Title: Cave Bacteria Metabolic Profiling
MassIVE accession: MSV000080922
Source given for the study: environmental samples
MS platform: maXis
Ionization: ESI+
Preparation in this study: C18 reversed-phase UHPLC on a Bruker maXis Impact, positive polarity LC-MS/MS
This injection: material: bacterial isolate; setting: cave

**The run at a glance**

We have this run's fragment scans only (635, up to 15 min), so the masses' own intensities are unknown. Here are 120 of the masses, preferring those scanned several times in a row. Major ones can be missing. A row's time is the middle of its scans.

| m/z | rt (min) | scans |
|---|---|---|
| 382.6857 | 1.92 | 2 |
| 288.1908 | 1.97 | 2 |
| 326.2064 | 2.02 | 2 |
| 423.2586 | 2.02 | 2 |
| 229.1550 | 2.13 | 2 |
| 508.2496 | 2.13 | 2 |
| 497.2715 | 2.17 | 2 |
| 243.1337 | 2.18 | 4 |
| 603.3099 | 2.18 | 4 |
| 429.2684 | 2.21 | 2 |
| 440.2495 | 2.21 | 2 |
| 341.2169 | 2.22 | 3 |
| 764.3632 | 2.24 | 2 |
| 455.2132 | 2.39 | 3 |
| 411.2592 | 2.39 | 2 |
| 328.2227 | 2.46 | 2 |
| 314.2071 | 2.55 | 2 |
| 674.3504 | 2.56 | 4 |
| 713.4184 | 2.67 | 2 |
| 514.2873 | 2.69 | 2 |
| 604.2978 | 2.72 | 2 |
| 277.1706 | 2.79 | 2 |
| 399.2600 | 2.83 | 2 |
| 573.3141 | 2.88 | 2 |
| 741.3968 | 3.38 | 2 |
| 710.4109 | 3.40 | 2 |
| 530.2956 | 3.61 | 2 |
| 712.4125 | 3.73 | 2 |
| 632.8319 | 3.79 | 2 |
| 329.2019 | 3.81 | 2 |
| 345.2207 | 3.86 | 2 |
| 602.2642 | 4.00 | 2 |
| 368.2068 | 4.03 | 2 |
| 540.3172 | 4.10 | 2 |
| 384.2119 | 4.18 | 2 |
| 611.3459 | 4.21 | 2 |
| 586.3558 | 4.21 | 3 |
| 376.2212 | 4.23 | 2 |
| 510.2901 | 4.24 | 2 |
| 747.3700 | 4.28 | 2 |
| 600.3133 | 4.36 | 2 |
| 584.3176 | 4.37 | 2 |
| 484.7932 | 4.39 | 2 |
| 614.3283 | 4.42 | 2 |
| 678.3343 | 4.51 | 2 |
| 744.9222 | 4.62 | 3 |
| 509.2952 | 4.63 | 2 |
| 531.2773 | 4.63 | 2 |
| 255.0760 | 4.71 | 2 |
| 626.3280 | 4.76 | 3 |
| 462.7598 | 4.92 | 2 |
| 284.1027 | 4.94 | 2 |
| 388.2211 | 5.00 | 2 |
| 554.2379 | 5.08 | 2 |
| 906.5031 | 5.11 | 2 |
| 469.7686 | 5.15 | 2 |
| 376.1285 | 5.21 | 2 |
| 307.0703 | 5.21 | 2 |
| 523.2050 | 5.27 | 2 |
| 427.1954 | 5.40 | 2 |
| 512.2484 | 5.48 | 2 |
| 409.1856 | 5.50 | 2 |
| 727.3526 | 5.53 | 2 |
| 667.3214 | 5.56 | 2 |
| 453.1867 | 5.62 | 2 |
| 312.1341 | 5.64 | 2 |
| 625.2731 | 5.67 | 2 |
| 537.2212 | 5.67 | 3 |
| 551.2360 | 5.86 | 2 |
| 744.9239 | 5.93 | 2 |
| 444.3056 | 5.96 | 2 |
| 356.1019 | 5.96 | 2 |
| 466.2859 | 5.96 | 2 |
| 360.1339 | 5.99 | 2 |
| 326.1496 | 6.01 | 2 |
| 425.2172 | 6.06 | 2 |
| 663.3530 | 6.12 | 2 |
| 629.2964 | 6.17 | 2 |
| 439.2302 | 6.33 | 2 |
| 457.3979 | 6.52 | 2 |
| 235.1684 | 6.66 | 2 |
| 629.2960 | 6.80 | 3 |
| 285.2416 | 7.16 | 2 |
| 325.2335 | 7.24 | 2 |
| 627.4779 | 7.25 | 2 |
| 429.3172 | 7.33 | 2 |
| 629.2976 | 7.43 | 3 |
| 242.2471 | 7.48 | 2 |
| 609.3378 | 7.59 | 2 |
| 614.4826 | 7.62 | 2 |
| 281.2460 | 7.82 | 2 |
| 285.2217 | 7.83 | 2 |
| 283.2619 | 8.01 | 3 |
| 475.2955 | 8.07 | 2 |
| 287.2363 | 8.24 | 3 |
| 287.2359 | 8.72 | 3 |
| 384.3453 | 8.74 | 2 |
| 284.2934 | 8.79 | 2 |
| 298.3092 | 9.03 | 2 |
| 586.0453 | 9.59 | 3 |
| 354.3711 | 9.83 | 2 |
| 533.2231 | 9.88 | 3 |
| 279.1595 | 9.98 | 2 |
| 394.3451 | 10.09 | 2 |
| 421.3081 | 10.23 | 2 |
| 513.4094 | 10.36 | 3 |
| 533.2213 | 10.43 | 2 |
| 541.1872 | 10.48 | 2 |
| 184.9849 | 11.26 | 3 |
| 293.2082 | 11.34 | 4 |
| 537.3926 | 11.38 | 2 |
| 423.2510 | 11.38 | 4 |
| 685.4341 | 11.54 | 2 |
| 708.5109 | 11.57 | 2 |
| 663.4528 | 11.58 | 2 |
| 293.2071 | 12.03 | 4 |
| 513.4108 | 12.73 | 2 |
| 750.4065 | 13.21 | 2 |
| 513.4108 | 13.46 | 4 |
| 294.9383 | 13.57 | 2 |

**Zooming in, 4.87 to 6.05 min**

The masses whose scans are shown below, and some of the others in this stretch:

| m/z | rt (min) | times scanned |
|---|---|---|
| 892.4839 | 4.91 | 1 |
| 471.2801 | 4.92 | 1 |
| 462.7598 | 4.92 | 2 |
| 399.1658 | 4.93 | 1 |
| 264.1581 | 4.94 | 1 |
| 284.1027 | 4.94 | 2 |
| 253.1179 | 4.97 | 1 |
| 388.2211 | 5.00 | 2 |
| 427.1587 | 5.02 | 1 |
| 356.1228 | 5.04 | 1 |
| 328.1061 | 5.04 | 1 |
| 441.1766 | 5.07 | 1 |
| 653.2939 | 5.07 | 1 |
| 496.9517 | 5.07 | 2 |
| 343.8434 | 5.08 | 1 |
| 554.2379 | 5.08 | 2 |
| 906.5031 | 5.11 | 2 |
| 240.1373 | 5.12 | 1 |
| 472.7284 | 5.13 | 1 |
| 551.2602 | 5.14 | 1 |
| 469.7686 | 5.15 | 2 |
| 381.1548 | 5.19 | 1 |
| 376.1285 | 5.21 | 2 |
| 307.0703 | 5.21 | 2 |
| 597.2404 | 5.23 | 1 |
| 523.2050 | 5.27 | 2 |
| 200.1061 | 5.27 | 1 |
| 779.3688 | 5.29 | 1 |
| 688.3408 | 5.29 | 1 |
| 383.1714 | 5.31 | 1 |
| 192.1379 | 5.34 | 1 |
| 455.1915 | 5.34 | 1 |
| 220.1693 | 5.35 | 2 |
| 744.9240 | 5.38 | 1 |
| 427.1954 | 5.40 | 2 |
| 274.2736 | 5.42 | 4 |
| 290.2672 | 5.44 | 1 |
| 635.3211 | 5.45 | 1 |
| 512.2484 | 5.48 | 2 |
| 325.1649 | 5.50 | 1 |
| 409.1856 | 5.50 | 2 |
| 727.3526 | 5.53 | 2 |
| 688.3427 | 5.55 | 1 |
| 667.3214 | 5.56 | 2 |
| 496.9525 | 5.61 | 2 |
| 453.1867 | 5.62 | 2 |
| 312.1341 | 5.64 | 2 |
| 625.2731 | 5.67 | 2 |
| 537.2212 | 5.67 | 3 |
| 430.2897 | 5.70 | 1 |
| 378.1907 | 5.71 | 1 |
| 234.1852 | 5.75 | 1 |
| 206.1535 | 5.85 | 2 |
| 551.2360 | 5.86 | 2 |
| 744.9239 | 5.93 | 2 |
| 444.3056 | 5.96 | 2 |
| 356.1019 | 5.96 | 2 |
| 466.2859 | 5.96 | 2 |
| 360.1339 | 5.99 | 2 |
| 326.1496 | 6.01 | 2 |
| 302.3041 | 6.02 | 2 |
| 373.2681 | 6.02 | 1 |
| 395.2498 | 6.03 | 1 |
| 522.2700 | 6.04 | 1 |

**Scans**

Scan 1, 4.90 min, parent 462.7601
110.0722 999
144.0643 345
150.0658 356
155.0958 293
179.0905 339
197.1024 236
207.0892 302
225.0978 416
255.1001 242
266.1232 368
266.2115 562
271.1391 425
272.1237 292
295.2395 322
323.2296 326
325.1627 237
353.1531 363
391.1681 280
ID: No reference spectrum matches. No formula scored well.

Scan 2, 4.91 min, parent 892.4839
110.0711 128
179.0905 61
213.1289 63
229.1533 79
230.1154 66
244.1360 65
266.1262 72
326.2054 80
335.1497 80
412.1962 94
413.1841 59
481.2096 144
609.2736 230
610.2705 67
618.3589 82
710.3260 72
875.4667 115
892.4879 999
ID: Ion formula probably C40H66N11O12+. Confidence 0.58.
Peak assignments: 110.0711 C5H8N3+; 875.4667 C40H63N10O12+ (loss of NH3); 892.4879 precursor
Structure candidates for C40H65N11O12 [M+H]+, most likely first: CCCCCCCCCCCC(=O)NC(C(=O)NCC(=O)NC(C)C(=O)NC1COC(=O)C(CCC(N)=O)NC(=O)C(CCC(N)=O)NC(=O)C(Cc2cnc[nH]2)NC1=O)C(C)O (15%); CC(C)CCCCCCCCC(=O)NC(C(=O)NCC(=O)NC(C)C(=O)NC1COC(=O)C(CCC(N)=O)NC(=O)C(CCC(N)=O)NC(=O)C(Cc2cnc[nH]2)NC1=O)C(C)O (12%); Kurstakin 3, CC(C)CCCCCCCCC(=O)NC(C(=O)NCC(=O)NC(C)C(=O)NC1COC(=O)C(CCC(N)=O)NC(=O)C(CCC(N)=O)NC(=O)C(Cc2ncc[nH]2)NC1=O)C(C)O (5%); Kurstakin 2, CCCCCCCCCCCC(=O)NC(C(=O)NCC(=O)NC(C)C(=O)NC1COC(=O)C(CCC(N)=O)NC(=O)C(CCC(N)=O)NC(=O)C(Cc2ncc[nH]2)NC1=O)C(C)O (4%); not listed (64%)

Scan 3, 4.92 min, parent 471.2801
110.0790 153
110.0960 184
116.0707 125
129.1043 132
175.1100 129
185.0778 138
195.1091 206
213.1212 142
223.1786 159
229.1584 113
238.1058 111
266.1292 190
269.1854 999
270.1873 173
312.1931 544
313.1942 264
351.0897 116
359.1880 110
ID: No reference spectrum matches. No formula scored well. By mass alone: 116.0707 C5H10NO2+.

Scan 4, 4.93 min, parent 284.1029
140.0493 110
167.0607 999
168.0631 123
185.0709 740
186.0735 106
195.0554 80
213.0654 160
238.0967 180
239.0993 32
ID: [M+H]+ of C15H13N3O3; best candidate, uncertain: 2-(9H-pyrido[3,4-b]indole-3-carbonylamino)propanoic acid, CC(NC(=O)c1cc2c(cn1)[nH]c1ccccc12)C(=O)O. Confidence 0.51.
Peak assignments: 140.0493 C10H6N+; 167.0607 C11H7N2+; 185.0709 C11H9N2O+ (loss of C4H5NO2); 195.0554 C12H7N2O+ (loss of C3H7NO2); 213.0654 C12H9N2O2+ (loss of C3H5NO); 238.0967 C14H12N3O+ (loss of CH2O2)
Structure candidates for C15H13N3O3 [M+H]+, most likely first: 2-(9H-pyrido[3,4-b]indole-3-carbonylamino)propanoic acid, CC(NC(=O)c1cc2c(cn1)[nH]c1ccccc12)C(=O)O (51%); CC(NC(=O)c1nccc2c1[nH]c1ccccc12)C(=O)O (in silico) (8%); not listed (41%)

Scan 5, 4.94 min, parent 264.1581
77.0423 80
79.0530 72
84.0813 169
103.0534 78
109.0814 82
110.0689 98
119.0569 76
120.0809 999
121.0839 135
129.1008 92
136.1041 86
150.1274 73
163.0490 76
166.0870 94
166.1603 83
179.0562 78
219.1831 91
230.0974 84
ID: C15H22NO3+; most likely C15H21NO3 as [M+H]+. No structure assigned. Confidence 0.84.
Peak assignments: 79.0530 C6H7+; 84.0813 C5H10N+; 103.0534 C8H7+; 120.0809 C8H10N+; 150.1274 C10H16N+; 166.0870 C9H12NO2+ (loss of C6H10O); 166.1603 C11H20N+ (loss of C4H2O3)
Structure candidates for C15H21NO3 [M+H]+, most likely first: Phe-C6:0, CCCCCC(=O)NC(Cc1ccccc1)C(=O)O (20%); 2-(4-methylpentanoylamino)-3-phenylpropanoic acid, CC(C)CCC(=O)NC(Cc1ccccc1)C(=O)O (17%); not listed (63%)

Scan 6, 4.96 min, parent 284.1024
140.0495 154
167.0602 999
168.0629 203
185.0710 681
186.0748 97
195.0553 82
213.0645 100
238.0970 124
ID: [M+H]+ of C15H13N3O3; best candidate, uncertain: 2-(9H-pyrido[3,4-b]indole-3-carbonylamino)propanoic acid, CC(NC(=O)c1cc2c(cn1)[nH]c1ccccc12)C(=O)O. Confidence 0.50.
Peak assignments: 140.0495 C10H6N+; 167.0602 C11H7N2+; 185.0710 C11H9N2O+ (loss of C4H5NO2); 195.0553 C12H7N2O+ (loss of C3H7NO2); 213.0645 C12H9N2O2+ (loss of C3H5NO); 238.0970 C14H12N3O+ (loss of CH2O2)
Structure candidates for C15H13N3O3 [M+H]+, most likely first: 2-(9H-pyrido[3,4-b]indole-3-carbonylamino)propanoic acid, CC(NC(=O)c1cc2c(cn1)[nH]c1ccccc12)C(=O)O (50%); CC(NC(=O)c1nccc2c1[nH]c1ccccc12)C(=O)O (in silico) (8%); not listed (42%)

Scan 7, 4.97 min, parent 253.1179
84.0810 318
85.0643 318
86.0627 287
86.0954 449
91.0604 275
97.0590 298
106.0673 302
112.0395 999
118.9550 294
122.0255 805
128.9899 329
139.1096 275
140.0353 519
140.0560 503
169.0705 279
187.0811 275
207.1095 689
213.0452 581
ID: Ion formula probably C12H17N2O4+.

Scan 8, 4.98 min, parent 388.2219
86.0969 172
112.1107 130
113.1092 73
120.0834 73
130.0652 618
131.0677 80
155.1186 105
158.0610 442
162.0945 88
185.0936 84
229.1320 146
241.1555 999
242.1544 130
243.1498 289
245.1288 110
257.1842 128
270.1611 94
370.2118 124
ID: Ion formula probably C21H30N3O4+. This scan alone may not settle the call. Confidence 0.75.
Peak assignments: 86.0969 C5H12N+; 112.1107 C7H14N+; 113.1092 C6H13N2+; 130.0652 C9H8N+; 155.1186 C8H15N2O+; 158.0610 C10H8NO+; 185.0936 C8H13N2O3+; 229.1320 C14H17N2O+; 241.1555 C12H21N2O3+; 242.1544 C16H20NO+; 243.1498 C15H19N2O+; 245.1288 C14H17N2O2+; 257.1842 C13H25N2O3+; 270.1611 C16H20N3O+; 370.2118 C21H28N3O3+ (loss of H2O)

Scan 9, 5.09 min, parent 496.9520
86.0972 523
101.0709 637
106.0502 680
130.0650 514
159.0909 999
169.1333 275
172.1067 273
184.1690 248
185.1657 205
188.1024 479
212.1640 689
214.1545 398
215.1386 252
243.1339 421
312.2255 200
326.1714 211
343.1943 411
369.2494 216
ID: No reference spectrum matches. No formula scored well. By mass alone: 101.0709 C4H9N2O+, 86.0972 C5H12N+.

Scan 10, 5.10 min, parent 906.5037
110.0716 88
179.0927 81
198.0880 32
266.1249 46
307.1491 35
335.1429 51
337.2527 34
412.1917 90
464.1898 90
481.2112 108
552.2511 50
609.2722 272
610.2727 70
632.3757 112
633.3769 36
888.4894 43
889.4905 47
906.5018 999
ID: [M+H]+ of C41H67N11O12; a weak lead is CC(C)CCCCCCCCCC(=O)NC(C(=O)NCC(=O)NC(C)C(=O)NC1COC(=O)C(CCC(N)=O)NC(=O)C(CCC(N)=O)NC(=O)C(Cc2cnc[nH]2)NC1=O)C(C)O or something close to it. Confidence 0.51.
Peak assignments: 110.0716 C5H8N3+; 198.0880 C8H12N3O3+; 888.4894 C41H66N11O11+ (loss of H2O); 906.5018 precursor

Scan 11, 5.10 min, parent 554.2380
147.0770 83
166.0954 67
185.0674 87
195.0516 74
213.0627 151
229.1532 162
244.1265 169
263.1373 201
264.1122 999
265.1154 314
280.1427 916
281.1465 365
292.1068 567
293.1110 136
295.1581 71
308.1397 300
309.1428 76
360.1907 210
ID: Ion formula probably C31H32N5O5+. Confidence 0.51.
Peak assignments: 147.0770 C5H11N2O3+; 185.0674 C6H9N4O3+; 195.0516 C7H7N4O3+; 213.0627 C7H9N4O4+; 229.1532 C11H21N2O3+; 244.1265 C10H18N3O4+; 295.1581 C17H19N4O+; 308.1397 C18H18N3O2+; 360.1907 C19H26N3O4+

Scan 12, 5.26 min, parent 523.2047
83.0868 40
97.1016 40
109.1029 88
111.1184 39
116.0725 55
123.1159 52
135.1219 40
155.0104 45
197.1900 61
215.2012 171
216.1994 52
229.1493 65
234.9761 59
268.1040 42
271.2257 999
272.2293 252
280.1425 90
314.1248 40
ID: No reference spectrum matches. No formula scored well. By mass alone: 116.0725 C5H10NO2+, 109.1029 C8H13+.

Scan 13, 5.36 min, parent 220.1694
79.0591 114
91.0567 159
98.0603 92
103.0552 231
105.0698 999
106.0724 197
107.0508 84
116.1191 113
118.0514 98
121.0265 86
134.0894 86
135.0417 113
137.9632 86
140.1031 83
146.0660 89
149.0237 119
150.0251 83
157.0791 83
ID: Ion formula probably C14H22NO+. Confidence 0.83.
Peak assignments: 98.0603 C5H8NO+; 103.0552 C8H7+; 105.0698 C8H9+; 107.0508 C7H7O+

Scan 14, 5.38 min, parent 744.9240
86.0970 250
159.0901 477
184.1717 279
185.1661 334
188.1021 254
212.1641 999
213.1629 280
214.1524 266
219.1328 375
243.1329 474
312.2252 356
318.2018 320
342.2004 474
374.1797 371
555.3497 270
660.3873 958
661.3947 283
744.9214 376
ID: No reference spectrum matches. No formula scored well. By mass alone: 86.0970 C5H12N+.

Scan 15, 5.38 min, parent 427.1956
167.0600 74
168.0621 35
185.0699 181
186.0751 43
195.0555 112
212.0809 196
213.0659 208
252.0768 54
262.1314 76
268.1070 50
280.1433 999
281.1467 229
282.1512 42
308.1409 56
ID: [M+H]+ of C22H26N4O5; a weak lead is CCC(C)C(NC(=O)c1cc2c(cn1)[nH]c1ccccc12)C(=O)NC(C(=O)O)C(C)O or something close to it. Confidence 0.50. Likely class: Carboxylic acids and derivatives.
Peak assignments: 167.0600 C11H7N2+; 185.0699 C11H9N2O+; 195.0555 C12H7N2O+; 212.0809 C12H10N3O+; 213.0659 C12H9N2O2+; 252.0768 C14H10N3O2+; 268.1070 C15H14N3O2+; 280.1433 C17H18N3O+; 308.1409 C18H18N3O2+

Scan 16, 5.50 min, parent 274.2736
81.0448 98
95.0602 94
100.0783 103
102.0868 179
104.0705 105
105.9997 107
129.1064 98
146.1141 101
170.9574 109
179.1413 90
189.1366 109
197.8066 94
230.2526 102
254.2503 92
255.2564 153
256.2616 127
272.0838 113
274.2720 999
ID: Ion formula probably C16H36NO2+.

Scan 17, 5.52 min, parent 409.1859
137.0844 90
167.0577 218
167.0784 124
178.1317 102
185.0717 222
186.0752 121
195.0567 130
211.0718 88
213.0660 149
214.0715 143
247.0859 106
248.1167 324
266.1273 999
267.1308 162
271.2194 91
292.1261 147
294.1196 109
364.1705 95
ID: [M+H]+ of C22H24N4O4; a weak lead is CC(C)C(NC(=O)c1cc2c(cn1)[nH]c1ccccc12)C(=O)N1CCCC1C(=O)O or something close to it. This scan alone may not settle the call. Confidence 0.57.
Peak assignments: 185.0717 C11H9N2O+; 186.0752 C8H12NO4+; 195.0567 C12H7N2O+; 211.0718 C9H11N2O4+; 213.0660 C12H9N2O2+; 247.0859 C16H11N2O+; 248.1167 C16H14N3+; 266.1273 C16H16N3O+; 292.1261 C14H18N3O4+

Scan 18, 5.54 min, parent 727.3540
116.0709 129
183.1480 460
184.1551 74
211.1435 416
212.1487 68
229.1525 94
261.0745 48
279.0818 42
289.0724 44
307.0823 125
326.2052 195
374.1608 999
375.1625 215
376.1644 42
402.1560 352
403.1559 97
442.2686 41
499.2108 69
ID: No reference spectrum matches. No formula scored well. By mass alone: 116.0709 C5H10NO2+.

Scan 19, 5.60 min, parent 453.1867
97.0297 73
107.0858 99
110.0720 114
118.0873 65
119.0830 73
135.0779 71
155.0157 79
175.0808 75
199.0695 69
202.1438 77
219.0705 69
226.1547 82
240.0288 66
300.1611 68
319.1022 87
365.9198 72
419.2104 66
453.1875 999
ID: Ion formula probably C24H30NaO7+. This ion alone may not settle the call.

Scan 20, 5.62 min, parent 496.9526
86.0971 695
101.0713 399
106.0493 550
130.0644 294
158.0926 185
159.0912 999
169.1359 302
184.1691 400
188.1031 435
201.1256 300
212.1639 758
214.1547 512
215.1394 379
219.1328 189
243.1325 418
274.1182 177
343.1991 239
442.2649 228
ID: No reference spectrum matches. No formula scored well. By mass alone: 106.0493 C3H8NO3+, 101.0713 C4H9N2O+, 86.0971 C5H12N+.

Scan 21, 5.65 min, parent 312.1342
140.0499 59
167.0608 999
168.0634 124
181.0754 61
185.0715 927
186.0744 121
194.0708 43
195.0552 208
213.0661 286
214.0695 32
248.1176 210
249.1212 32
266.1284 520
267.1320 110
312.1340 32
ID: [M+H]+ of C17H17N3O3; best candidate, uncertain: CC(C)C(NC(=O)c1cc2c(cn1)[nH]c1ccccc12)C(=O)O. Confidence 0.58.
Peak assignments: 140.0499 C10H6N+; 167.0608 C11H7N2+; 181.0754 C12H9N2+; 185.0715 C11H9N2O+; 194.0708 C12H8N3+; 195.0552 C12H7N2O+; 213.0661 C12H9N2O2+ (loss of C5H9NO); 248.1176 C16H14N3+ (loss of CH2O2 + H2O); 266.1284 C16H16N3O+ (loss of CH2O2); 312.1340 precursor
Structure candidates for C17H17N3O3 [M+H]+, most likely first: CC(C)C(NC(=O)c1cc2c(cn1)[nH]c1ccccc12)C(=O)O (58%); CC(C)C(NC(=O)c1nccc2c1[nH]c1ccccc12)C(=O)O (in silico) (5%); not listed (37%)

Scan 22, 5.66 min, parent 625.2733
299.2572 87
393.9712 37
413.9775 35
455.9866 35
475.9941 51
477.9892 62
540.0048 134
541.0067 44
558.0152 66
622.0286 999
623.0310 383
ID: Ion formula probably C24H51O14P2+. This scan alone may not settle the call. Much of the strong signal is not assigned to this ion.

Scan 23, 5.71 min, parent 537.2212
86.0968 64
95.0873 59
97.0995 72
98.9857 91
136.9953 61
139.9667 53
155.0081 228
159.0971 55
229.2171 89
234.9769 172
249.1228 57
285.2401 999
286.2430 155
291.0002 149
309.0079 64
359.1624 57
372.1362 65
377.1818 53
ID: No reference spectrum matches. No formula scored well. By mass alone: 97.0995 C7H13+, 95.0873 C7H11+, 86.0968 C5H12N+.

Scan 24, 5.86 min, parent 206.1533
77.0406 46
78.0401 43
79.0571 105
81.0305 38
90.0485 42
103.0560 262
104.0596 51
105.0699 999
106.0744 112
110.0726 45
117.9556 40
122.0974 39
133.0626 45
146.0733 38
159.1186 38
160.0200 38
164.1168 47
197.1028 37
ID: Ion formula C13H20NO+; adduct and structure open. This scan alone may not settle the call. Confidence 0.98.
Peak assignments: 103.0560 C8H7+; 105.0699 C8H9+

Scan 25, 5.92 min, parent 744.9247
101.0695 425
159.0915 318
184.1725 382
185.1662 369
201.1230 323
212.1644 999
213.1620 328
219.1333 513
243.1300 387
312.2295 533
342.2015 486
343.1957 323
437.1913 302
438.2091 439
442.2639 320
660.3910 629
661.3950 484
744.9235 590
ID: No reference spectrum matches. No formula scored well. By mass alone: 101.0695 C4H9N2O+.

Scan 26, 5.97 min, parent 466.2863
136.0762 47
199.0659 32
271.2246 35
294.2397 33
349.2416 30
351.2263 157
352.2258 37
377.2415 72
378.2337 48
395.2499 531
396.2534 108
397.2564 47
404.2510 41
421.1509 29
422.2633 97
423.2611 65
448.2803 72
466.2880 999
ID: C22H41N3NaO6+; most likely C22H41N3O6 as [M+Na]+. No structure assigned. This scan alone may not settle the call. Confidence 0.77.
Peak assignments: 136.0762 C8H10NO+; 271.2246 C16H31O3+; 349.2416 C21H33O4+; 378.2337 C18H33N3NaO4+ (loss of C4H8O2); 448.2803 C22H39N3NaO5+ (loss of H2O); 466.2880 precursor

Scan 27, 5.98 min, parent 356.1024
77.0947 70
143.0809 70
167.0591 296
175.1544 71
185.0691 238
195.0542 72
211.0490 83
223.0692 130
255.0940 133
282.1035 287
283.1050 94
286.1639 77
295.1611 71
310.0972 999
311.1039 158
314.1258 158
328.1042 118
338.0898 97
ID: C21H14N3O3+; most likely C21H13N3O3 as [M+H]+. No structure assigned. This scan alone may not settle the call. Confidence 0.92.
Peak assignments: 167.0591 C11H7N2+; 185.0691 C11H9N2O+; 195.0542 C12H7N2O+; 211.0490 C12H7N2O2+; 255.0940 C18H11N2+; 282.1035 C19H12N3+ (loss of C2H2O3); 310.0972 C20H12N3O+ (loss of CH2O2); 338.0898 C21H12N3O2+ (loss of H2O)
Structure candidates for C21H13N3O3 [M+H]+, most likely first: Pityriacitrin B, O=C(O)c1cc2c([nH]c3ccccc32)c(C(=O)c2c[nH]c3ccccc23)n1 (38%); O=C(O)c1cc2c([nH]c3ccccc32)c(=O)c(-c2c[nH]c3ccccc23)n1 (9%); not listed (53%)

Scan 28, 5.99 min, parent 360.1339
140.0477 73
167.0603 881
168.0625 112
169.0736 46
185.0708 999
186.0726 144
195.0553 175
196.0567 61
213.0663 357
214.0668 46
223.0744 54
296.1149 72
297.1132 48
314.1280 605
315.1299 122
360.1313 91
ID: [M+H]+ of C21H17N3O3, probably O=C(NC(Cc1ccccc1)C(=O)O)c1nccc2c1[nH]c1ccccc12. Confidence 0.73.
Peak assignments: 167.0603 C11H7N2+ (*c1nccc2c1[nH]c1ccccc12); 185.0708 C11H9N2O+; 195.0553 C12H7N2O+ (*C(=O)c1nccc2c1[nH]c1ccccc12); 213.0663 C12H9N2O2+; 223.0744 C15H11O2+; 314.1280 C20H16N3O+ (loss of CH2O2); 360.1313 precursor
Structure candidates for C21H17N3O3 [M+H]+, most likely first: O=C(NC(Cc1ccccc1)C(=O)O)c1nccc2c1[nH]c1ccccc12 (73%); O=C(NC(Cc1ccccc1)C(=O)O)c1cc2c(cn1)[nH]c1ccccc12 (6%); not listed (21%)

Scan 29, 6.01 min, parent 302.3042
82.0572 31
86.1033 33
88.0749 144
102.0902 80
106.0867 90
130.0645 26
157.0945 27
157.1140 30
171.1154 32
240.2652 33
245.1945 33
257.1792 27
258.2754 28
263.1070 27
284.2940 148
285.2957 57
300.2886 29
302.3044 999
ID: Ion formula probably C18H40NO2+.

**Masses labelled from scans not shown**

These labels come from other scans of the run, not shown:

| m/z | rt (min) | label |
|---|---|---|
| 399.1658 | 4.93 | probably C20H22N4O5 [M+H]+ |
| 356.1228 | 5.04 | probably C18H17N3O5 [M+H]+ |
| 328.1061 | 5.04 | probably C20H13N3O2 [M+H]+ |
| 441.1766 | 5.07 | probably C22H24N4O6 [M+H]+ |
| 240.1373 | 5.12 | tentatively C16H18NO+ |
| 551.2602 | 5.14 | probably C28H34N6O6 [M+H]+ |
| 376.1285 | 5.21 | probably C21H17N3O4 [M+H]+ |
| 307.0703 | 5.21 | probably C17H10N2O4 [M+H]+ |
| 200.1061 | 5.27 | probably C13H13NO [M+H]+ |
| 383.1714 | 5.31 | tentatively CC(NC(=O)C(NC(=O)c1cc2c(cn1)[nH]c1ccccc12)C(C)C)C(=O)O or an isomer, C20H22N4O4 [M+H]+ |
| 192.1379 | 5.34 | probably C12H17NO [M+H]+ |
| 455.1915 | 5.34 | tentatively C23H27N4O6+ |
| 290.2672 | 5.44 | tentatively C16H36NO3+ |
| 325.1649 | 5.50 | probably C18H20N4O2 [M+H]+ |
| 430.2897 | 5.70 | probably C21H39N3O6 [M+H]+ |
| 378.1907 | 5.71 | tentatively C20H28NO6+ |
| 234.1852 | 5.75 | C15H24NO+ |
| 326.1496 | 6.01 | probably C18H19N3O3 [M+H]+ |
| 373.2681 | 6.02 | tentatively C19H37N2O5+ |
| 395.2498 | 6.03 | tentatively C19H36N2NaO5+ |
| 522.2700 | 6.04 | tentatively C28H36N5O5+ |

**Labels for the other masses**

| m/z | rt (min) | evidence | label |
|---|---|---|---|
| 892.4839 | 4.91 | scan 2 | tentatively C40H66N11O12+ |
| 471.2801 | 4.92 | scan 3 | unlabelled |
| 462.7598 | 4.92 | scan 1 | unlabelled |
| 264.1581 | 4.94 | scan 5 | probably C15H21NO3 [M+H]+ |
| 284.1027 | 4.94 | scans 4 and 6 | tentatively 2-(9H-pyrido[3,4-b]indole-3-carbonylamino)propanoic acid, C15H13N3O3 [M+H]+ |
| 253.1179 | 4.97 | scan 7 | tentatively C12H17N2O4+ |
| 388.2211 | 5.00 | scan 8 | tentatively C21H30N3O4+ |
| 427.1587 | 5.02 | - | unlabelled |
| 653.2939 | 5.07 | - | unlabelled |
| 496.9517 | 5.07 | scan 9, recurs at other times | unlabelled (perhaps background, or a peak's tail) |
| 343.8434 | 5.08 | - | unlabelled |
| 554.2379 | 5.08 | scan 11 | tentatively C31H32N5O5+ |
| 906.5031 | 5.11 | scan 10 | tentatively CC(C)CCCCCCCCCC(=O)NC(C(=O)NCC(=O)NC(C)C(=O)NC1COC(=O)C(CCC(N)=O)NC(=O)C(CCC(N)=O)NC(=O)C(Cc2cnc[nH]2)NC1=O)C(C)O or an isomer, C41H67N11O12 [M+H]+ |
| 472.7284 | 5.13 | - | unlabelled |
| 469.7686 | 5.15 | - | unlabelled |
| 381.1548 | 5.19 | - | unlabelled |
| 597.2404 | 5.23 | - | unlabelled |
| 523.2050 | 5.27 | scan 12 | unlabelled |
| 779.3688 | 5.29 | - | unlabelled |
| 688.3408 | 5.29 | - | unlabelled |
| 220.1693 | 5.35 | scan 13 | tentatively C14H22NO+ |
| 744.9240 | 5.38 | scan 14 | unlabelled |
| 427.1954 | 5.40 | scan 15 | tentatively CCC(C)C(NC(=O)c1cc2c(cn1)[nH]c1ccccc12)C(=O)NC(C(=O)O)C(C)O or an isomer, C22H26N4O5 [M+H]+ |
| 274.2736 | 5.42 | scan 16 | tentatively C16H36NO2+ |
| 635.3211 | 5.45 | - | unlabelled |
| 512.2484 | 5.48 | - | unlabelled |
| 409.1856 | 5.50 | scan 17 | tentatively CC(C)C(NC(=O)c1cc2c(cn1)[nH]c1ccccc12)C(=O)N1CCCC1C(=O)O or an isomer, C22H24N4O4 [M+H]+ |
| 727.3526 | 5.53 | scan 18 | unlabelled |
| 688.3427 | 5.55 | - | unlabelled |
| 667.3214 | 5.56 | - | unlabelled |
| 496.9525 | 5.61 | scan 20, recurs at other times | unlabelled (perhaps background, or a peak's tail) |
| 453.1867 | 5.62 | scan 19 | tentatively C24H30NaO7+ |
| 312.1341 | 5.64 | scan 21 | tentatively CC(C)C(NC(=O)c1cc2c(cn1)[nH]c1ccccc12)C(=O)O, C17H17N3O3 [M+H]+ |
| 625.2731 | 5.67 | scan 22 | tentatively C24H51O14P2+ (the spectrum may be mixed) |
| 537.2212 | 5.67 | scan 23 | unlabelled |
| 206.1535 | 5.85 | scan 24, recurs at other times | probably C13H20NO+ (perhaps background, or a peak's tail) |
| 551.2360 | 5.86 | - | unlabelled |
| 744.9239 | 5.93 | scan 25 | unlabelled |
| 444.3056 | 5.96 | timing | probably [M+H]+ of the molecule that gives 466.2859 (C22H41N3O6) |
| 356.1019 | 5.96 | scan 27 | probably C21H13N3O3 [M+H]+ |
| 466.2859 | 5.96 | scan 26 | probably C22H41N3O6 [M+Na]+ |
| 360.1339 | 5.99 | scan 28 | likely O=C(NC(Cc1ccccc1)C(=O)O)c1nccc2c1[nH]c1ccccc12, C21H17N3O3 [M+H]+ |
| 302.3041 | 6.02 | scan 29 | tentatively C18H40NO2+ |

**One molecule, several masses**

- At 5.96 min, 2 masses probably come from one molecule, C22H41N3O6: 466.2859 [M+Na]+ and 444.3056 [M+H]+.